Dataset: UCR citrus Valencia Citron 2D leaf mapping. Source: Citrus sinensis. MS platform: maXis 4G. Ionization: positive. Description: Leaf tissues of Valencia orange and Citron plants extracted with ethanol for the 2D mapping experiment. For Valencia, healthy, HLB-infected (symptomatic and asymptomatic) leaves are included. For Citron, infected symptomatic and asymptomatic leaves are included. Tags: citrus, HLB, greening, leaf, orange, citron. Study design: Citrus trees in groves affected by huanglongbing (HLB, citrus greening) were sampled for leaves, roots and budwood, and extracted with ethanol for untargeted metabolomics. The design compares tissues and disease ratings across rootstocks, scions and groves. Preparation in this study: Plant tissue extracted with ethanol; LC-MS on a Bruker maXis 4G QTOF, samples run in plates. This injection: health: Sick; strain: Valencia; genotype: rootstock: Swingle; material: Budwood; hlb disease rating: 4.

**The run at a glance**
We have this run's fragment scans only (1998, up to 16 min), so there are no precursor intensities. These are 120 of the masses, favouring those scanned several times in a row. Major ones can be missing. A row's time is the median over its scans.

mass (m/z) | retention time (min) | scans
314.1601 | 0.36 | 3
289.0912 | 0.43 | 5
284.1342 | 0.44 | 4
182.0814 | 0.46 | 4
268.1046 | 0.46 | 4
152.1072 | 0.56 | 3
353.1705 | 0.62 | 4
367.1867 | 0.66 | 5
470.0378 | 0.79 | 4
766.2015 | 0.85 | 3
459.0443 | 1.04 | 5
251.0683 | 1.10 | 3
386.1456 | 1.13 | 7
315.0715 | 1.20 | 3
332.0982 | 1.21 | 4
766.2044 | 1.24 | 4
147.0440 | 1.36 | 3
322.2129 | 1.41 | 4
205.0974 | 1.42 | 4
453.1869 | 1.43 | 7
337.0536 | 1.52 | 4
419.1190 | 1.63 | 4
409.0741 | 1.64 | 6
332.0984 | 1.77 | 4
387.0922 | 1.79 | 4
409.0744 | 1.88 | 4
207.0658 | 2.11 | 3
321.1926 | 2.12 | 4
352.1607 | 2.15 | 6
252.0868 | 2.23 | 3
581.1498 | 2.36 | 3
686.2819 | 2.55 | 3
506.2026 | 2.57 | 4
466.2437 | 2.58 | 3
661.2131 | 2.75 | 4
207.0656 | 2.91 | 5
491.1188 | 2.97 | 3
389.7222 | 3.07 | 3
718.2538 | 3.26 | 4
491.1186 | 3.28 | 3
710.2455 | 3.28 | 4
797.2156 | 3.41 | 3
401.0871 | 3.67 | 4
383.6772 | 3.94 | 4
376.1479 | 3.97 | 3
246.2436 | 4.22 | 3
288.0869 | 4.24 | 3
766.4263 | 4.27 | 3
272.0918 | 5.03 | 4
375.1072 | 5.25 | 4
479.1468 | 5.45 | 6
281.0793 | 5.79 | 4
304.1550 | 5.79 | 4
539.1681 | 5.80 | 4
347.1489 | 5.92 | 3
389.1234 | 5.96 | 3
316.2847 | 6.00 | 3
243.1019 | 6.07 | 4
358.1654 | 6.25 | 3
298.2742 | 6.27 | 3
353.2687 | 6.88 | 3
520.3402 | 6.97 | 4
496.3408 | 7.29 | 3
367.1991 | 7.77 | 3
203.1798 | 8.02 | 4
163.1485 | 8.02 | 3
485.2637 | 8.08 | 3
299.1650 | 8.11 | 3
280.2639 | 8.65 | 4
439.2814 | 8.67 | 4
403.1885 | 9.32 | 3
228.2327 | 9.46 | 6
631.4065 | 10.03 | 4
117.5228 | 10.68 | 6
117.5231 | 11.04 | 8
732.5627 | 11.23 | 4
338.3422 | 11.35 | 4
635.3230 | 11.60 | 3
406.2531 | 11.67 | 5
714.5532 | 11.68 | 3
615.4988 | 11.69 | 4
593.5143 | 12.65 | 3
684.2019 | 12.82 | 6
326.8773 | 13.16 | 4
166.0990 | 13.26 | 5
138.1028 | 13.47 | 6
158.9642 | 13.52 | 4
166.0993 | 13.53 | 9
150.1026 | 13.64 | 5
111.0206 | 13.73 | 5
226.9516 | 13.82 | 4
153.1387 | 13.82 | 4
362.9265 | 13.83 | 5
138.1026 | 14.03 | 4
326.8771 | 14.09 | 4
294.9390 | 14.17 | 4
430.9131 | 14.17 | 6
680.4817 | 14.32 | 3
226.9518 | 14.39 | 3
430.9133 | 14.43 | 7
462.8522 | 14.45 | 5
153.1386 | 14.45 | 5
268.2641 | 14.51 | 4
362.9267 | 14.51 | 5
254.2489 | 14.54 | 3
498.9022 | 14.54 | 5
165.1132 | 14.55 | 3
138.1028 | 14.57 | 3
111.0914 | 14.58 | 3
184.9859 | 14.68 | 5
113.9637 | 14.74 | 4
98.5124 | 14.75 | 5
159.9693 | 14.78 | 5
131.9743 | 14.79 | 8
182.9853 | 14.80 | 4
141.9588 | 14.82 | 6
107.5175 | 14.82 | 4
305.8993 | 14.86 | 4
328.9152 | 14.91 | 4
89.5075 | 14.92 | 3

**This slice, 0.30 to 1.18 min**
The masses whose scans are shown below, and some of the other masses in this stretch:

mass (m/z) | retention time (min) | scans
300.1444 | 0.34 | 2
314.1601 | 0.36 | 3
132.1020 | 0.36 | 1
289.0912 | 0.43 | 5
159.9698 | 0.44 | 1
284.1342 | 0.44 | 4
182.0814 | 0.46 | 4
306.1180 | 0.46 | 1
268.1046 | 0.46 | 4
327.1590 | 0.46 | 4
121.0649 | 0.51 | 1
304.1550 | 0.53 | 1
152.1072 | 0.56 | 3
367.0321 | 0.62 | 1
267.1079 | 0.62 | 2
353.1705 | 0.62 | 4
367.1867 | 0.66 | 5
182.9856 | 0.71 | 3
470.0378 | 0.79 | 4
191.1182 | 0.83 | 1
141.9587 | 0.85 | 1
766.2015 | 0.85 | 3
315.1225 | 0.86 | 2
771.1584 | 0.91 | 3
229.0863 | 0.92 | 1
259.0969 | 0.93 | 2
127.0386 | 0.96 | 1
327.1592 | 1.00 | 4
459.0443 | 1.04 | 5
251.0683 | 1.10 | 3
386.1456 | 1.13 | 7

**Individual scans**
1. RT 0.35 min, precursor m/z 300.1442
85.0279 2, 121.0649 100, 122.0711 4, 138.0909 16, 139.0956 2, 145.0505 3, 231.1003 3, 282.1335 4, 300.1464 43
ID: Likely formula C14H21NO6 ([M+H]+, ion C14H22NO6+). Confidence 0.97.
Peak assignments: 300.1464 C14H22NO6+ (precursor) | 138.0909 C8H12NO+ | 121.0649 C8H9O+
Structure candidates for C14H21NO6 [M+H]+, most likely first: NCCc1ccc(OC2OC(CO)C(O)C(O)C2O)cc1 (in silico) 15% | other 85%

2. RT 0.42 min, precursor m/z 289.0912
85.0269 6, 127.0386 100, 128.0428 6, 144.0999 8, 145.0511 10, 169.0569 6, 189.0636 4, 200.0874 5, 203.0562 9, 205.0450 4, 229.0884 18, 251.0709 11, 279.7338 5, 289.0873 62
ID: Losses from the precursor: C6H10O5 to 127.0386. Fragments with one fitting formula: 145.0511 C7H5N4+. No formula scored well. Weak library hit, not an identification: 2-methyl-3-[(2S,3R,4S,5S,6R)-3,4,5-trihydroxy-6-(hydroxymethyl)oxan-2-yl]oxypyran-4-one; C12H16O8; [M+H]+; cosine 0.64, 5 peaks.

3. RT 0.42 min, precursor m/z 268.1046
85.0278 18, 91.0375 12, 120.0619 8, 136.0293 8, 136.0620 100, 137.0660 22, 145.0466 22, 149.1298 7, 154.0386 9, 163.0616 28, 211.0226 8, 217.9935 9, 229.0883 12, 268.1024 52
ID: Losses from the precursor: C5H8O4 to 136.0620. Fragments with one fitting formula: 136.0620 C5H6N5+, 85.0278 C4H5O2+. Candidate ion formulas, none certain: C10H14N5O4+, score 0.27. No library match.

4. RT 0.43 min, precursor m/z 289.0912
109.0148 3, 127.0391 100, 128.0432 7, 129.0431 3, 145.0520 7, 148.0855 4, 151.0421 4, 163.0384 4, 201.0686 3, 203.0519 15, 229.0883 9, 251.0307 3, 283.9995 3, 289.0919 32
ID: Ion formula C12H17O8+; adduct and structure open. A better scan would help confirm this. Confidence 0.98.
Peak assignments: 289.0919 C12H17O8+ (precursor) | 127.0391 C6H7O3+

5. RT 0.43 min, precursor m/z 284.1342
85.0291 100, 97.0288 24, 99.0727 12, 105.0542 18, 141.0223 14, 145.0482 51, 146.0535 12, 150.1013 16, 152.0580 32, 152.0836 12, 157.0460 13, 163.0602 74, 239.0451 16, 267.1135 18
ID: Tentative composition C10H22NO8+.

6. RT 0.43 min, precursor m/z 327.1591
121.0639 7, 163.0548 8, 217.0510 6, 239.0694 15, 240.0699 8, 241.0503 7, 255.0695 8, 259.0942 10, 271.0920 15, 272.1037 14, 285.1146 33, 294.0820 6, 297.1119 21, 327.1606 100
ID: Likely formula C20H22O4 ([M+H]+, ion C20H23O4+).

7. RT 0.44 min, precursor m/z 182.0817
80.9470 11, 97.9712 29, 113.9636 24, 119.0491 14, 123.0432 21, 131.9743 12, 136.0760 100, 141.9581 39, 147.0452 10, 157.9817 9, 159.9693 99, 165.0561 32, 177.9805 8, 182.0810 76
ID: [M+H]+ of C9H11NO3: Tyrosine, NC(Cc1ccc(O)cc1)C(=O)O.

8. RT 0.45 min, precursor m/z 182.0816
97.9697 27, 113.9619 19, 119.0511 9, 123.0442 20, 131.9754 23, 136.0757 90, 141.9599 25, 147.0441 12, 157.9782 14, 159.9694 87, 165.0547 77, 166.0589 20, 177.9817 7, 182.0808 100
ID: [M+H]+ of C9H11NO3: Tyrosine, NC(Cc1ccc(O)cc1)C(=O)O.

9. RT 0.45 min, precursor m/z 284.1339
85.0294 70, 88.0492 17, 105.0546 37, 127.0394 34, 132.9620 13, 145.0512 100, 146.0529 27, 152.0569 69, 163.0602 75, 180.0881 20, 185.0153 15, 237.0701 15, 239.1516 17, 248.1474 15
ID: Tentative composition C10H22NO8+. This ion alone may not settle the call.

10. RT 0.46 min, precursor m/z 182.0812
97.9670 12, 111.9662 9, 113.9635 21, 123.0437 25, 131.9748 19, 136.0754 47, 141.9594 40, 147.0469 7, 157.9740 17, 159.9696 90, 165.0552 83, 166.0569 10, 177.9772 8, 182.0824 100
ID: Ion formula C9H12NO3+; adduct and structure open.

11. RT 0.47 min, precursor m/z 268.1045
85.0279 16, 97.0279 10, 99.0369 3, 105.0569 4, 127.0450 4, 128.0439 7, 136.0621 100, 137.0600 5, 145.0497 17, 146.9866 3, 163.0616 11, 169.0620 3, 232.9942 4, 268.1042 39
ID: [M+H]+ of C10H13N5O4; a weak lead is Adenosine, Nc1ncnc2c1ncn2C1OC(CO)C(O)C1O or something close to it. Confidence 0.54.
Peak assignments: 268.1042 C10H14N5O4+ (precursor) | 163.0616 C7H7N4O+ | 145.0497 C6H9O4+ | 136.0621 C5H6N5+ | 97.0279 C5H5O2+ | 85.0279 C4H5O2+
Structure candidates for C10H13N5O4 [M+H]+, most likely first: Adenosine, Nc1ncnc2c1ncn2C1OC(CO)C(O)C1O 50% | other 50%

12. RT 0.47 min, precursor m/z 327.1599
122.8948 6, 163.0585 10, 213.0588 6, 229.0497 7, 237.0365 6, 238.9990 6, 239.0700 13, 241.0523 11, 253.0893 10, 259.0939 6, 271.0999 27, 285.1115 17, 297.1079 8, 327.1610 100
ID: Likely formula C20H22O4 ([M+H]+, ion C20H23O4+).

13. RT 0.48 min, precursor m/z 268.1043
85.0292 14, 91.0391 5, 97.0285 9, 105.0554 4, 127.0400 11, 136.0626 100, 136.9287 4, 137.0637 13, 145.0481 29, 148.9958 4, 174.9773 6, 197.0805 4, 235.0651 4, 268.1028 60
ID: Losses from the precursor: C5H8O4 to 136.0626. Fragments with one fitting formula: 97.0285 C5H5O2+, 91.0391 C3H7O3+, 85.0292 C4H5O2+. No formula scored well. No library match.

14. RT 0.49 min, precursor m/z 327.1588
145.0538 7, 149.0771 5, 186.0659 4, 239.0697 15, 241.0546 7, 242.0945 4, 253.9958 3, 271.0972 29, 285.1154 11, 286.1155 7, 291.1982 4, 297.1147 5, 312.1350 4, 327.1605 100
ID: Tentative composition C20H23O4+.

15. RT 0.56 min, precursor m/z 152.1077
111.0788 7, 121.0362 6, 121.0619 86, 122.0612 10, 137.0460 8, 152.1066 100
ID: Ion formula C9H14NO+; adduct and structure open. A better scan would help confirm this.

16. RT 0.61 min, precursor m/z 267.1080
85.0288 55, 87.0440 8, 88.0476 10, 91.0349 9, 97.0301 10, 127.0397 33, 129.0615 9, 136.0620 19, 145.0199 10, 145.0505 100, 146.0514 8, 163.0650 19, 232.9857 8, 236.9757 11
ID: Tentative composition C10H19O8+. A better scan would help confirm this. Confidence 0.80.
Peak assignments: 145.0505 C6H9O4+ | 127.0397 C6H7O3+ | 87.0440 C4H7O2+ | 85.0288 C4H5O2+

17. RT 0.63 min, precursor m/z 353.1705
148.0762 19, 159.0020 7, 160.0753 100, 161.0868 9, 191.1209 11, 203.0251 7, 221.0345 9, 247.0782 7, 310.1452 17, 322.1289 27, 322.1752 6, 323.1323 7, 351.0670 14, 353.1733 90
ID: Tentative composition C17H25N2O6+. Confidence 0.58.
Peak assignments: 353.1733 C17H25N2O6+ (precursor) | 322.1289 C16H20NO6+ (CH5N lost) | 160.0753 C10H10NO+ | 148.0762 C9H10NO+

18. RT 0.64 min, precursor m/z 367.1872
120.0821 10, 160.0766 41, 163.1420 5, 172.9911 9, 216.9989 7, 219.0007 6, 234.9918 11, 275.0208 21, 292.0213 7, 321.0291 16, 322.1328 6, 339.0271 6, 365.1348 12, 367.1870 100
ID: Ion formula C18H27N2O6+; adduct and structure open. A better scan would help confirm this.

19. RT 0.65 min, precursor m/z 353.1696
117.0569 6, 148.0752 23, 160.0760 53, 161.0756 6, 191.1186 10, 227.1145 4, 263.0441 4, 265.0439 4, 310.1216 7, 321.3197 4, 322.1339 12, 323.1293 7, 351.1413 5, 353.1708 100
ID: Likely formula C17H24N2O6 ([M+H]+, ion C17H25N2O6+). A better scan would help confirm this. Confidence 0.77.
Peak assignments: 353.1708 C17H25N2O6+ (precursor) | 191.1186 C11H15N2O+ | 160.0760 C10H10NO+ | 148.0752 C9H10NO+ | 117.0569 C8H7N+•
Structure candidates for C17H24N2O6 [M+H]+, most likely first: CNCCc1c[nH]c2ccc(OC3OC(CO)C(O)C(O)C3O)cc12 44% | other 56%

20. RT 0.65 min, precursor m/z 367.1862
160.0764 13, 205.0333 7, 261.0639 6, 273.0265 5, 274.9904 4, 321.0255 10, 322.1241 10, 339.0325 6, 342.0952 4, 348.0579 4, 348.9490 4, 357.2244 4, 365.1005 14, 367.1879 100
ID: Ion formula C18H27N2O6+; adduct and structure open. A better scan would help confirm this.

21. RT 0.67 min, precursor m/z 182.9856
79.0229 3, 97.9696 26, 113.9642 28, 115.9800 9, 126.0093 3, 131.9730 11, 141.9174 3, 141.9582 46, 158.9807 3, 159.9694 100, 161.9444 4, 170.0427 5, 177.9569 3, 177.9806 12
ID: Reads as inorganic or metal-containing ion. Confidence 0.80.

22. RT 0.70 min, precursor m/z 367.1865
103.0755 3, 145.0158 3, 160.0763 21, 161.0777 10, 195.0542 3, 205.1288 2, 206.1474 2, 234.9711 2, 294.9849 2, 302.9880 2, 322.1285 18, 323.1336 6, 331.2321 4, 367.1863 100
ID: Tentative composition C18H27N2O6+. Confidence 0.58.
Peak assignments: 367.1863 C18H27N2O6+ (precursor) | 322.1285 C16H20NO6+ (C2H7N lost) | 160.0763 C10H10NO+ | 103.0755 C5H11O2+
Structure candidates for C18H26N2O6 [M+H]+, most likely first: CN(C)CCc1c[nH]c2ccc(OC3OC(CO)C(O)C(O)C3O)cc12 14% | other 86%

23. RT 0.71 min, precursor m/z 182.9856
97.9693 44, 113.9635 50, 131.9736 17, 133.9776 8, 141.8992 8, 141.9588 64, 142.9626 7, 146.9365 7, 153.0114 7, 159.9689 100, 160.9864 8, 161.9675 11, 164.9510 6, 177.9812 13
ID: Reads as inorganic or metal-containing ion. Confidence 0.80.

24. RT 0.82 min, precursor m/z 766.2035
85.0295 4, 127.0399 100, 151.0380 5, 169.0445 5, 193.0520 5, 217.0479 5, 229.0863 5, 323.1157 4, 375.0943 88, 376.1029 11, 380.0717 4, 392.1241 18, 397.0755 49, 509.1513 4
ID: Tentative composition C30H40NO22+. This ion alone may not settle the call. Confidence 0.53.
Peak assignments: 509.1513 C20H29O15+ | 397.0755 C17H17O11+ | 392.1241 C23H20O6+• | 376.1029 C18H18NO8+ | 375.0943 C15H19O11+ | 229.0863 C14H13O3+ | 127.0399 C6H7O3+

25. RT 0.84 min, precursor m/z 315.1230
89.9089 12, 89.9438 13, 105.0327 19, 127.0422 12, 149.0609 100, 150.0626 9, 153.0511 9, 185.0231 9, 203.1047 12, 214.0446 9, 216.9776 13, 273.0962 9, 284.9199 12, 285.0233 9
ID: Tentative composition C18H19O5+.

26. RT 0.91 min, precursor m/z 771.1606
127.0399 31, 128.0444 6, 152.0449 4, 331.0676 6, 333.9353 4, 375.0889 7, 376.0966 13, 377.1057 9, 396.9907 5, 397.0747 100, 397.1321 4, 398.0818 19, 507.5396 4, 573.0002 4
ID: Tentative composition C30H36NaO22+. Confidence 0.51.
Peak assignments: 398.0818 C15H19NaO11+• | 397.1321 C13H26NaO12+ | 397.0747 C15H18NaO11+ | 396.9907 C11H9O16+ | 377.1057 C13H22NaO11+ | 375.0889 C13H20NaO11+ | 331.0676 C13H15O10+ | 127.0399 C6H7O3+

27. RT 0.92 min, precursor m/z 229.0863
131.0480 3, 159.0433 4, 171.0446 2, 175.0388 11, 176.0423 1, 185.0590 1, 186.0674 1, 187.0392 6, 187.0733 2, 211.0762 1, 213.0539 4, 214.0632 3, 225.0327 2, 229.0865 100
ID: Likely formula C14H12O3 ([M+H]+, ion C14H13O3+). Confidence 0.95.
Peak assignments: 229.0865 C14H13O3+ (precursor) | 214.0632 C13H10O3+• | 213.0539 C13H9O3+ (CH4 lost) | 211.0762 C14H11O2+ (H2O lost) | 187.0392 C11H7O3+ (C3H6 lost) | 186.0674 C12H10O2+• | 175.0388 C10H7O3+ (C4H6 lost) | 171.0446 C11H7O2+ (C3H6O lost) | 159.0433 C10H7O2+ (C4H6O lost)
Structure candidates for C14H12O3 [M+H]+, most likely first: Seselin, CC1(C)C=Cc2c(ccc3ccc(=O)oc23)O1 19% | Xanthyletin, CC1(C)C=Cc2cc3ccc(=O)oc3cc2O1 11% | other 70%

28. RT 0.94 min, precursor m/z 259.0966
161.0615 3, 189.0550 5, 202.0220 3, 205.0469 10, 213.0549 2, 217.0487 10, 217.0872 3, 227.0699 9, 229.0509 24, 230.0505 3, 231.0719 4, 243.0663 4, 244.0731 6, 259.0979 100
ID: Ion formula C15H15O4+; adduct and structure open. A better scan would help confirm this. Confidence 0.98.
Peak assignments: 259.0979 C15H15O4+ (precursor) | 244.0731 C14H12O4+• | 243.0663 C14H11O4+ (CH4 lost) | 229.0509 C13H9O4+ (C2H6 lost) | 227.0699 C14H11O3+ (CH4O lost) | 217.0872 C13H13O3+ (C2H2O lost) | 213.0549 C13H9O3+ (C2H6O lost) | 189.0550 C11H9O3+ (C4H6O lost)

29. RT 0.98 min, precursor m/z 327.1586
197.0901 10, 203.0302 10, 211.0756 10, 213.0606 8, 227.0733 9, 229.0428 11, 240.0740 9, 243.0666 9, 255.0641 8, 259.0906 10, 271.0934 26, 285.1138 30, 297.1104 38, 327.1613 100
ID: Tentative composition C20H23O4+.

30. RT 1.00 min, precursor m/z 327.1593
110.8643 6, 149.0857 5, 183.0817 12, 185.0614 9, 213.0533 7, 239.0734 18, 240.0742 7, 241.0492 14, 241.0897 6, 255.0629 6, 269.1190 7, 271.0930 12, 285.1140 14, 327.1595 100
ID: Tentative composition C20H23O4+.

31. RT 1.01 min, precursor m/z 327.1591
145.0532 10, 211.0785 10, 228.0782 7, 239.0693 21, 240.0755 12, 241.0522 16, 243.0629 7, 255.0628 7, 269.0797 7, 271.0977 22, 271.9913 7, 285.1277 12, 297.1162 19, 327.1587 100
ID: Likely formula C20H22O4 ([M+H]+, ion C20H23O4+).

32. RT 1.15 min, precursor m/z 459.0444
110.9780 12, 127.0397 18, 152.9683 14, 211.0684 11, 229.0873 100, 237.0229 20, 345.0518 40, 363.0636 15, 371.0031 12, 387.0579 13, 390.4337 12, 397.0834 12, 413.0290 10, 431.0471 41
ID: Fragments with one fitting formula: 127.0397 C6H7O3+. No formula scored well. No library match.

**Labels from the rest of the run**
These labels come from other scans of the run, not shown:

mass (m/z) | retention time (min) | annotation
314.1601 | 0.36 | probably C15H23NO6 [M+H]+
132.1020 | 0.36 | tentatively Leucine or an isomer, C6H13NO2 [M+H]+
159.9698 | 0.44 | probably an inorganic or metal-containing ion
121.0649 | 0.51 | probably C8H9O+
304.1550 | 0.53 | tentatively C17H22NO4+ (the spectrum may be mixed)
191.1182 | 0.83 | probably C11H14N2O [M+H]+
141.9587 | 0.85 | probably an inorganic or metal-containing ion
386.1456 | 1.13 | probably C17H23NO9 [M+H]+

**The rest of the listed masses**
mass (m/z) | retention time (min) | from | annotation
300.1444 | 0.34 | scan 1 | probably C14H21NO6 [M+H]+
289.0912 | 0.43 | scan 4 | probably C12H17O8+
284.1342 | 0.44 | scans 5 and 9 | tentatively C10H22NO8+
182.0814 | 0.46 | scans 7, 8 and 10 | likely Tyrosine, C9H11NO3 [M+H]+
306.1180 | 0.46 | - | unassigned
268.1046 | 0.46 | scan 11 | tentatively Adenosine or an isomer, C10H13N5O4 [M+H]+
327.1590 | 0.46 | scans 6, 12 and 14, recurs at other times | probably C20H22O4 [M+H]+ (perhaps background, or a peak's tail)
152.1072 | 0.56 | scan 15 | probably C9H14NO+
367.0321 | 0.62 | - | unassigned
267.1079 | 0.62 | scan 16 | tentatively C10H19O8+
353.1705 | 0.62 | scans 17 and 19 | probably C17H24N2O6 [M+H]+
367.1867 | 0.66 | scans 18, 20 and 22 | probably C18H27N2O6+
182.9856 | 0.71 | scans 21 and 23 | probably an inorganic or metal-containing ion
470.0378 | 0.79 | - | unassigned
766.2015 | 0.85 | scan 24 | tentatively C30H40NO22+
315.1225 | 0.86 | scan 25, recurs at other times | tentatively C18H19O5+ (perhaps background, or a peak's tail)
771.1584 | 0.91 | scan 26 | tentatively C30H36NaO22+
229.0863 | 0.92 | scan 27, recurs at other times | probably C14H12O3 [M+H]+ (perhaps background, or a peak's tail)
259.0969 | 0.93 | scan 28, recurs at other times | probably C15H15O4+ (perhaps background, or a peak's tail)
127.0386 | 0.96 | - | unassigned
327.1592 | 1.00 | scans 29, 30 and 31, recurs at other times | probably C20H22O4 [M+H]+ (perhaps background, or a peak's tail)
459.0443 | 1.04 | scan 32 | unassigned
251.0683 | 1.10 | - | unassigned